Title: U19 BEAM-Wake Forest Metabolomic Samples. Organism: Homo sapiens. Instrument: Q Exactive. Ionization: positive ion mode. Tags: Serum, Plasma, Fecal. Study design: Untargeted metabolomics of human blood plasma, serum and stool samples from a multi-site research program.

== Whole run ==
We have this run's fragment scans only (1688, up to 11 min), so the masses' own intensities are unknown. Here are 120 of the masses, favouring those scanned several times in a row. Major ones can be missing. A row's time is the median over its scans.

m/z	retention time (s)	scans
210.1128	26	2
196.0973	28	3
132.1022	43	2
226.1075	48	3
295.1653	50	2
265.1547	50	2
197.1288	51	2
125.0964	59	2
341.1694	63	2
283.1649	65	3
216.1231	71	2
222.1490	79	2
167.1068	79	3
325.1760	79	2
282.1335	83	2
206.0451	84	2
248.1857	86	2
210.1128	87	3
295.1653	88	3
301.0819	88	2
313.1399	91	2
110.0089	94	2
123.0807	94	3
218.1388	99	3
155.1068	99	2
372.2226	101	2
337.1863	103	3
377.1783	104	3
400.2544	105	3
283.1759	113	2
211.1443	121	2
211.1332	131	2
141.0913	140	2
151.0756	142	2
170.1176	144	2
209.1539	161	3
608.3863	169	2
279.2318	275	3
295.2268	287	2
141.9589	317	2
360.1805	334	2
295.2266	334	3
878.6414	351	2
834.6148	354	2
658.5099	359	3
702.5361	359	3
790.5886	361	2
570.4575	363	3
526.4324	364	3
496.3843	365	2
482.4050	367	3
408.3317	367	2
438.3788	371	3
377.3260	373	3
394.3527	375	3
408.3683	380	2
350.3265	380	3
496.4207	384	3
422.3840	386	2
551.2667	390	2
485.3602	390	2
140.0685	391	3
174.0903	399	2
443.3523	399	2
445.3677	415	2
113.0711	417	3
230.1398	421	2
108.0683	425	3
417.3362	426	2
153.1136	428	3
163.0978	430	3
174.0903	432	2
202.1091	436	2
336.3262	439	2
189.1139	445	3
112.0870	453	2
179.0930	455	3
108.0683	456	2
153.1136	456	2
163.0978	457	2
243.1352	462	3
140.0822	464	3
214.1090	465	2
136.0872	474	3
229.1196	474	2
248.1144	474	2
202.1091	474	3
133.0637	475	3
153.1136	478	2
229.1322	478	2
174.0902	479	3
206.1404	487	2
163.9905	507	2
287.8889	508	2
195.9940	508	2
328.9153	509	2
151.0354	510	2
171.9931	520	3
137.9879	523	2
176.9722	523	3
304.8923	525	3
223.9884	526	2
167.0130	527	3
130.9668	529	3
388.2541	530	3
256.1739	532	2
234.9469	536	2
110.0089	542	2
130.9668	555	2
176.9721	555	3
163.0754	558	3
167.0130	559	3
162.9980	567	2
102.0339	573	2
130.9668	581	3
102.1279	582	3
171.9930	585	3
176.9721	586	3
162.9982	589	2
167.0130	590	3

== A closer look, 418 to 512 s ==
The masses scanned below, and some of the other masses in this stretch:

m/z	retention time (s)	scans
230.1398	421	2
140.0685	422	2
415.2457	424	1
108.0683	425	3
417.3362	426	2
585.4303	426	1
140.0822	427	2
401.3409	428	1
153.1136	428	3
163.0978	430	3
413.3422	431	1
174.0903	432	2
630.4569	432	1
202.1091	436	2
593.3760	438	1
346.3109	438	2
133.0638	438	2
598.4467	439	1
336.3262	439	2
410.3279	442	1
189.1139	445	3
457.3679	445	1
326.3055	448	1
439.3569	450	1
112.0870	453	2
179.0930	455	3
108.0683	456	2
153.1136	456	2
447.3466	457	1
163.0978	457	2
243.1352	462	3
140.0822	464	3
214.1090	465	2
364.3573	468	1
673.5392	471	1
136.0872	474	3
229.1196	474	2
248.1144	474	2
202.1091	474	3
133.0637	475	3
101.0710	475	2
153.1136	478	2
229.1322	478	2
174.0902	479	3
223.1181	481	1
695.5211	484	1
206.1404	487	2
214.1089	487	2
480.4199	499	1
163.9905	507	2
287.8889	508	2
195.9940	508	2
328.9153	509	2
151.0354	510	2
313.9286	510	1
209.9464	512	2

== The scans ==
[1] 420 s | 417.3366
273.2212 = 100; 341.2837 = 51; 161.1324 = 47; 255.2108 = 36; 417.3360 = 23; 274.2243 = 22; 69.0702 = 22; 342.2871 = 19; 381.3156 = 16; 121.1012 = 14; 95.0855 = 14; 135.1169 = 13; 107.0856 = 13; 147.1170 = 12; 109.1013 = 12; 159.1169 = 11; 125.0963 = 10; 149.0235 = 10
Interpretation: The ion is C27H45O3+. (p = 1.00). Likely class: Prenol lipids.
Peak formulas, by exact mass: 69.0702 = C5H9+; 95.0855 = C7H11+; 107.0856 = C8H11+; 109.1013 = C8H13+; 121.1012 = C9H13+; 125.0963 = C8H13O+; 135.1169 = C10H15+; 147.1170 = C11H15+; 149.0235 = C8H5O3+; 159.1169 = C12H15+; 161.1324 = C12H17+; 255.2108 = C19H27+; 273.2212 = C19H29O+; 341.2837 = C24H37O+; 381.3156 = C27H41O+; 417.3360 = C27H45O3+ precursor

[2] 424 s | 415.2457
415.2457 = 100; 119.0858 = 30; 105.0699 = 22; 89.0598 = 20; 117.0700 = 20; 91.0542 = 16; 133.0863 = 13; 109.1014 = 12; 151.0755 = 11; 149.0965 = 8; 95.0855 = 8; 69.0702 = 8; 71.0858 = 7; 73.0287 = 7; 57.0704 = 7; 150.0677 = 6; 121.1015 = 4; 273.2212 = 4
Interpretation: Ion formula probably C23H36NaO5+. (p = 0.59).
Peak formulas, by exact mass: 57.0704 = C4H9+; 69.0702 = C5H9+; 71.0858 = C5H11+; 73.0287 = C3H5O2+; 91.0542 = C7H7+; 95.0855 = C7H11+; 105.0699 = C8H9+; 109.1014 = C8H13+; 117.0700 = C9H9+; 119.0858 = C9H11+; 121.1015 = C9H13+; 149.0965 = C10H13O+; 150.0677 = C9H10O2+•; 151.0755 = C9H11O2+; 273.2212 = C19H29O+; 415.2457 = C23H36NaO5+ precursor

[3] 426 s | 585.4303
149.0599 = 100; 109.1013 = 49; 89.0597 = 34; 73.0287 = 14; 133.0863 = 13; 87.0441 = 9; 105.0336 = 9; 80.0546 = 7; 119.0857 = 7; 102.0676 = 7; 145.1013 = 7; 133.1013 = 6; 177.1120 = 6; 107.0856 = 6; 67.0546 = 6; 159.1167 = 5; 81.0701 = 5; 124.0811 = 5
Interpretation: The ion is C40H57O3+. (p = 1.00). Likely class: Prenol lipids.
Peak formulas, by exact mass: 67.0546 = C5H7+; 73.0287 = C3H5O2+; 81.0701 = C6H9+; 87.0441 = C4H7O2+; 105.0336 = C7H5O+; 107.0856 = C8H11+; 109.1013 = C8H13+; 119.0857 = C9H11+; 133.1013 = C10H13+; 145.1013 = C11H13+; 149.0599 = C9H9O2+; 159.1167 = C12H15+

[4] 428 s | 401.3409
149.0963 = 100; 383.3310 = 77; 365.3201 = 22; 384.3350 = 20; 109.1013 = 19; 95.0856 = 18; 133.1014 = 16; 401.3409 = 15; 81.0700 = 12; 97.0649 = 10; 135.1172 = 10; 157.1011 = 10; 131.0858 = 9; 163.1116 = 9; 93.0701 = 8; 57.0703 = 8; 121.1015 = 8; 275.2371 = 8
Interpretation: The ion is C27H45O2+. (p = 0.99).
Peak formulas, by exact mass: 57.0703 = C4H9+; 81.0700 = C6H9+; 93.0701 = C7H9+; 95.0856 = C7H11+; 97.0649 = C6H9O+; 109.1013 = C8H13+; 121.1015 = C9H13+; 131.0858 = C10H11+; 133.1014 = C10H13+; 135.1172 = C10H15+; 149.0963 = C10H13O+; 157.1011 = C12H13+; 163.1116 = C11H15O+; 275.2371 = C19H31O+; 365.3201 = C27H41+; 383.3310 = C27H43O+; 401.3409 = C27H45O2+ precursor

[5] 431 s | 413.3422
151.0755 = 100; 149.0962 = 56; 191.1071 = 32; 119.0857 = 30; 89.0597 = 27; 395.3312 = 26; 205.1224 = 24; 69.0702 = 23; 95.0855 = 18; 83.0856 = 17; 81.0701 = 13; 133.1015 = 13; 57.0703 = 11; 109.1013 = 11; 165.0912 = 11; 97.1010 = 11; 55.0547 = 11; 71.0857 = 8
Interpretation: The ion is C28H45O2+. (p = 0.99).
Peak formulas, by exact mass: 55.0547 = C4H7+; 57.0703 = C4H9+; 69.0702 = C5H9+; 71.0857 = C5H11+; 81.0701 = C6H9+; 83.0856 = C6H11+; 95.0855 = C7H11+; 97.1010 = C7H13+; 109.1013 = C8H13+; 119.0857 = C9H11+; 133.1015 = C10H13+; 149.0962 = C10H13O+; 151.0755 = C9H11O2+; 165.0912 = C10H13O2+; 191.1071 = C12H15O2+; 205.1224 = C13H17O2+; 395.3312 = C28H43O+

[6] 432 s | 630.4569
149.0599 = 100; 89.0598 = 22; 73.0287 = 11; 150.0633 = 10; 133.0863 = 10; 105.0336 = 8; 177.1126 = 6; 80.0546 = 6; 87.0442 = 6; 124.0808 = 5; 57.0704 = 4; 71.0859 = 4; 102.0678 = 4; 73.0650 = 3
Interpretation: [M+NH4]+ of C34H60O9; a weak lead is CCCCCCCCCCCCCOCCOCCOCCOCCOCCOCCOCCOC(=O)c1ccccc1 or something close to it. (p = 0.53).
Peak formulas, by exact mass: 57.0704 = C4H9+; 73.0287 = C3H5O2+; 87.0442 = C4H7O2+; 105.0336 = C7H5O+; 149.0599 = C9H9O2+

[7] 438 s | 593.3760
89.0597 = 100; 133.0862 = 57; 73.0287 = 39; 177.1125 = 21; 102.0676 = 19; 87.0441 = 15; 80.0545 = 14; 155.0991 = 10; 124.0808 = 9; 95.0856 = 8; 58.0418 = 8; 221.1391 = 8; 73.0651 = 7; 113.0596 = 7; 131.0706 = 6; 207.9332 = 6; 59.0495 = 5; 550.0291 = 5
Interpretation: Small ions: 133.0862 C6H13O3+, 131.0706 C6H11O3+, 113.0596 C6H9O2+, 95.0856 C7H11+, 89.0597 C4H9O2+, 87.0441 C4H7O2+, 73.0651 C4H9O+, 73.0287 C3H5O2+, 59.0495 C3H7O+. Possible markers: 133.0862 (polyethylene glycol unit), 89.0597 (polyethylene glycol unit).

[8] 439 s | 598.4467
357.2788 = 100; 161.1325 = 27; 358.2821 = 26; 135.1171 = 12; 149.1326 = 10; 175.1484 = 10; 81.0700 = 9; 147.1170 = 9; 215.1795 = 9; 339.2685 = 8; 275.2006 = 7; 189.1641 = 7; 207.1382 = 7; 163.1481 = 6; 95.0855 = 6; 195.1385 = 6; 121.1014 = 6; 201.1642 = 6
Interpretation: Likely formula C37H56O5 ([M+NH4]+, ion C37H60NO5+). (p = 0.75).
Peak formulas, by exact mass: 81.0700 = C6H9+; 95.0855 = C7H11+; 121.1014 = C9H13+; 135.1171 = C10H15+; 147.1170 = C11H15+; 149.1326 = C11H17+; 161.1325 = C12H17+; 163.1481 = C12H19+; 175.1484 = C13H19+; 189.1641 = C14H21+; 195.1385 = C12H19O2+; 201.1642 = C15H21+; 207.1382 = C13H19O2+; 215.1795 = C16H23+; 275.2006 = C18H27O2+; 339.2685 = C24H35O+; 357.2788 = C24H37O2+

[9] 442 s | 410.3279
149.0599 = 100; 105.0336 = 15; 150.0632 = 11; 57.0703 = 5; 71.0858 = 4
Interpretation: Likely formula C24H40O4 ([M+NH4]+, ion C24H44NO4+). (p = 0.99).
Candidates for C24H40O4 [M+NH4]+, with the chance of each: 2-(2-tridecoxyethoxy)ethyl benzoate, CCCCCCCCCCCCCOCCOCCOC(=O)c1ccccc1 (in silico), p=17%; something else, p=83%
Peak formulas, by exact mass: 57.0703 = C4H9+; 71.0858 = C5H11+; 105.0336 = C7H5O+; 149.0599 = C9H9O2+

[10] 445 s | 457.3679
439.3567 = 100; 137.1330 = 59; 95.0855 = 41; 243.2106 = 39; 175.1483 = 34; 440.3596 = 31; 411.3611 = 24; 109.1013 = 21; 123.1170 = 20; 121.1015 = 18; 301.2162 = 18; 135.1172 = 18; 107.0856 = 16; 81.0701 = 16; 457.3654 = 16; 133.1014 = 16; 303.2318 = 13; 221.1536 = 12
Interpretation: Likely formula C30H48O3 ([M+H]+, ion C30H49O3+). (p = 0.95).
Peak formulas, by exact mass: 81.0701 = C6H9+; 95.0855 = C7H11+; 107.0856 = C8H11+; 109.1013 = C8H13+; 121.1015 = C9H13+; 123.1170 = C9H15+; 133.1014 = C10H13+; 135.1172 = C10H15+; 137.1330 = C10H17+; 175.1483 = C13H19+; 221.1536 = C14H21O2+; 243.2106 = C18H27+; 301.2162 = C20H29O2+; 303.2318 = C20H31O2+; 439.3567 = C30H47O2+; 457.3654 = C30H49O3+ precursor

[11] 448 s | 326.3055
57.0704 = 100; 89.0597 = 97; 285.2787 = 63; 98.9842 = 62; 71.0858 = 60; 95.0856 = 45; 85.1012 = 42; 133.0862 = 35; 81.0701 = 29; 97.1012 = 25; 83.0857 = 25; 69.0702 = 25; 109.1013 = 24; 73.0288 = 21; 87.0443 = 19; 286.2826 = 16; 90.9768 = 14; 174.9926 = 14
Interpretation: The ion is C20H40NO2+. (p = 0.99).
Peak formulas, by exact mass: 57.0704 = C4H9+; 69.0702 = C5H9+; 71.0858 = C5H11+; 73.0288 = C3H5O2+; 81.0701 = C6H9+; 83.0857 = C6H11+; 85.1012 = C6H13+; 87.0443 = C4H7O2+; 95.0856 = C7H11+; 97.1012 = C7H13+; 109.1013 = C8H13+; 285.2787 = C18H37O2+

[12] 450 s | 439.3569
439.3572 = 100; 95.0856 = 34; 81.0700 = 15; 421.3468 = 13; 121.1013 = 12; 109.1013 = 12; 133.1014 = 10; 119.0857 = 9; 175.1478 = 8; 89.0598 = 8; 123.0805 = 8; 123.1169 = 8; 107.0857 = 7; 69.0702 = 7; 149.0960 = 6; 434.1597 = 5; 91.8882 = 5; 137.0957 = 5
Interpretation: The ion is C30H47O2+. (p = 0.99).
Peak formulas, by exact mass: 69.0702 = C5H9+; 81.0700 = C6H9+; 95.0856 = C7H11+; 107.0857 = C8H11+; 109.1013 = C8H13+; 119.0857 = C9H11+; 121.1013 = C9H13+; 123.0805 = C8H11O+; 123.1169 = C9H15+; 133.1014 = C10H13+; 137.0957 = C9H13O+; 149.0960 = C10H13O+; 175.1478 = C13H19+; 421.3468 = C30H45O+; 439.3572 = C30H47O2+ precursor

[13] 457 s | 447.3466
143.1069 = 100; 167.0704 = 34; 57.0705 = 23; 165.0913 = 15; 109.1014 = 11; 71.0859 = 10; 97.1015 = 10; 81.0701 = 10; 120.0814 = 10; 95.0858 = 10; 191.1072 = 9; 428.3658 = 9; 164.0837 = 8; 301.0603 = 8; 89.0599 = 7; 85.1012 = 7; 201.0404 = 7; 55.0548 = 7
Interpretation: Ion formula probably C28H47O4+. (p = 0.85).
Peak formulas, by exact mass: 55.0548 = C4H7+; 57.0705 = C4H9+; 71.0859 = C5H11+; 81.0701 = C6H9+; 85.1012 = C6H13+; 95.0858 = C7H11+; 97.1015 = C7H13+; 109.1014 = C8H13+; 143.1069 = C8H15O2+; 165.0913 = C10H13O2+; 167.0704 = C9H11O3+; 191.1072 = C12H15O2+

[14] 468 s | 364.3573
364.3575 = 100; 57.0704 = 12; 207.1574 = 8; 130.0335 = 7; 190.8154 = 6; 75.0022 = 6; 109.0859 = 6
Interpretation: Ion formula probably C24H46NO+. This scan alone may not settle the call.

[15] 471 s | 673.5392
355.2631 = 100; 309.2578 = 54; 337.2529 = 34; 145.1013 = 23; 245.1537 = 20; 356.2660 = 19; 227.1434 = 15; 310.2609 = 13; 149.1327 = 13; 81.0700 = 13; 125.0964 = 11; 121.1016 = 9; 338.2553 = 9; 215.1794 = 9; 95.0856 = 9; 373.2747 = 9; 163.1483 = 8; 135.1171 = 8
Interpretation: Likely formula C42H72O6 ([M+H]+, ion C42H73O6+). (p = 0.75). Likely class: Steroids and steroid derivatives.
Candidates for C42H72O6 [M+H]+, with the chance of each: CCCCCCC(O)CCCCCCCCCCC(=O)OC1CCC2(C)C(CCC3C2CC(=O)C2(C)C(C(C)CCC(=O)O)CCC32)C1 (in silico), p=9%; CCCCCCCCC=CCCCCCCCC(=O)OC1CCC2(C)C(C1)CC(O)C1C2CC(O)C2(C)C(C(C)CCC(=O)O)CCC12, p=3%; something else, p=88%
Peak formulas, by exact mass: 81.0700 = C6H9+; 95.0856 = C7H11+; 121.1016 = C9H13+; 125.0964 = C8H13O+; 135.1171 = C10H15+; 145.1013 = C11H13+; 149.1327 = C11H17+; 163.1483 = C12H19+; 215.1794 = C16H23+; 227.1434 = C16H19O+; 245.1537 = C16H21O2+; 309.2578 = C23H33+; 337.2529 = C24H33O+; 355.2631 = C24H35O2+; 373.2747 = C24H37O3+

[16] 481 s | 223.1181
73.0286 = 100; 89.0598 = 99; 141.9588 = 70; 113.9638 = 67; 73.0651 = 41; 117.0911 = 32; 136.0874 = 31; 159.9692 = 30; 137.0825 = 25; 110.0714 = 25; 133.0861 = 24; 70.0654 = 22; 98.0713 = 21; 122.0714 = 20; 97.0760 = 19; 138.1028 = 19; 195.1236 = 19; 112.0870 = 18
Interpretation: Precursor loses CO to 195.1236. Small ions: 138.1028 C7H12N3+, 137.0825 C6H9N4+, 136.0874 C7H10N3+, 133.0861 C6H13O3+, 122.0714 C6H8N3+, 117.0911 C6H13O2+, 112.0870 C5H10N3+, 110.0714 C5H8N3+, 98.0713 C4H8N3+, 97.0760 C5H9N2+, 89.0598 C4H9O2+, 73.0651 C4H9O+, 73.0286 C3H5O2+, 70.0654 C4H8N+. Possible markers: 133.0861 (polyethylene glycol unit), 110.0714 (histidine immonium), 89.0598 (polyethylene glycol unit).

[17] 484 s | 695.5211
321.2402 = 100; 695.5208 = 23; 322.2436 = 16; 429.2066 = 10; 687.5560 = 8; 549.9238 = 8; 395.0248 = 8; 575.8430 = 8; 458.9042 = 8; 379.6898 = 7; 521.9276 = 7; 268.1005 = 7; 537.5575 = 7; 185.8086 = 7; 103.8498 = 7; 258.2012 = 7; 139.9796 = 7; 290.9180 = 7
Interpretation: Likely formula C42H72O6 ([M+Na]+, ion C42H72NaO6+). This ion alone may not settle the call. (p = 0.70).
Peak formulas, by exact mass: 321.2402 = C18H34NaO3+; 695.5208 = C42H72NaO6+ precursor

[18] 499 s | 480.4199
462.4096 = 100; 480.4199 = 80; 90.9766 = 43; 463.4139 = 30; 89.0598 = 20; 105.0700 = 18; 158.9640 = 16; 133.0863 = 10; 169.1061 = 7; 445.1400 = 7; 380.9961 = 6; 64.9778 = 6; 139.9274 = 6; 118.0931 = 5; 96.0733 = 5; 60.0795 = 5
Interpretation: Precursor loses H2O to 462.4096. Small ions: 133.0863 C6H13O3+, 105.0700 C8H9+, 89.0598 C4H9O2+. Possible markers: 89.0598 (polyethylene glycol unit).

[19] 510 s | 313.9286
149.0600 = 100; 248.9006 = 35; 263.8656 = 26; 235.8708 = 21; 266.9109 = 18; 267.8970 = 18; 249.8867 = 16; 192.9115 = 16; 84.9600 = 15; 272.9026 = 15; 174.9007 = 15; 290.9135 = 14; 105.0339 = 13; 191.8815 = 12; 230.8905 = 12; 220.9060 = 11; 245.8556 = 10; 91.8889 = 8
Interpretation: Likely inorganic or metal-containing ion. (p = 0.80)

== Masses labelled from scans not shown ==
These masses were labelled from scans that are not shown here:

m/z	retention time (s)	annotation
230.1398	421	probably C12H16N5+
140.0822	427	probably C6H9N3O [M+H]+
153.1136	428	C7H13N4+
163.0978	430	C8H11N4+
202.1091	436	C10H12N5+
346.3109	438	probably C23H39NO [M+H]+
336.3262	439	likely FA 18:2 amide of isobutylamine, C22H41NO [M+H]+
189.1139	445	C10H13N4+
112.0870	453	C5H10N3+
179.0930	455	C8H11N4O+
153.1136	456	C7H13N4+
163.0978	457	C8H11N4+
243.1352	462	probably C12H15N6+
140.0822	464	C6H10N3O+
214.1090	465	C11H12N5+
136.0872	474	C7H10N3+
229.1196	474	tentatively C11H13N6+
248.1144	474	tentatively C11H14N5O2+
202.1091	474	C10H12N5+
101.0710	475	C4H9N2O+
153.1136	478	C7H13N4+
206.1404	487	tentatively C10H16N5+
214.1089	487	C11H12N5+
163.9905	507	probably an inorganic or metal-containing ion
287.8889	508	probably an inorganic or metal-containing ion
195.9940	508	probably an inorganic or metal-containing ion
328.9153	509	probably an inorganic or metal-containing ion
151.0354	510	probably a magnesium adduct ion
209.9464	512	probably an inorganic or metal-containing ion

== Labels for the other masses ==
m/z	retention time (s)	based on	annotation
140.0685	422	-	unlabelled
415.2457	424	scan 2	tentatively C23H36NaO5+
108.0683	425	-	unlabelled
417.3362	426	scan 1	C27H45O3+
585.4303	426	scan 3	C40H57O3+
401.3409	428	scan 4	C27H45O2+
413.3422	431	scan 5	C28H45O2+
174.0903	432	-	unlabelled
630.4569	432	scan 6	tentatively CCCCCCCCCCCCCOCCOCCOCCOCCOCCOCCOCCOC(=O)c1ccccc1 or an isomer, C34H60O9 [M+NH4]+, usually a lab contaminant
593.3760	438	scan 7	unlabelled
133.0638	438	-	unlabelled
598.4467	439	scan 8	probably C37H56O5 [M+NH4]+
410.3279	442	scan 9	probably C24H40O4 [M+NH4]+
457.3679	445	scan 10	probably C30H48O3 [M+H]+
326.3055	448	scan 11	C20H40NO2+
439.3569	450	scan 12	C30H47O2+
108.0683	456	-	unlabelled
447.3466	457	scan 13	tentatively C28H47O4+
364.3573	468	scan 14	tentatively C24H46NO+
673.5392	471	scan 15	probably C42H72O6 [M+H]+
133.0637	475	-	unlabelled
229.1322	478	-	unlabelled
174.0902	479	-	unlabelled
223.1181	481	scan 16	unlabelled
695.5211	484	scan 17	probably C42H72O6 [M+Na]+
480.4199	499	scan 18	unlabelled
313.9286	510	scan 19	probably an inorganic or metal-containing ion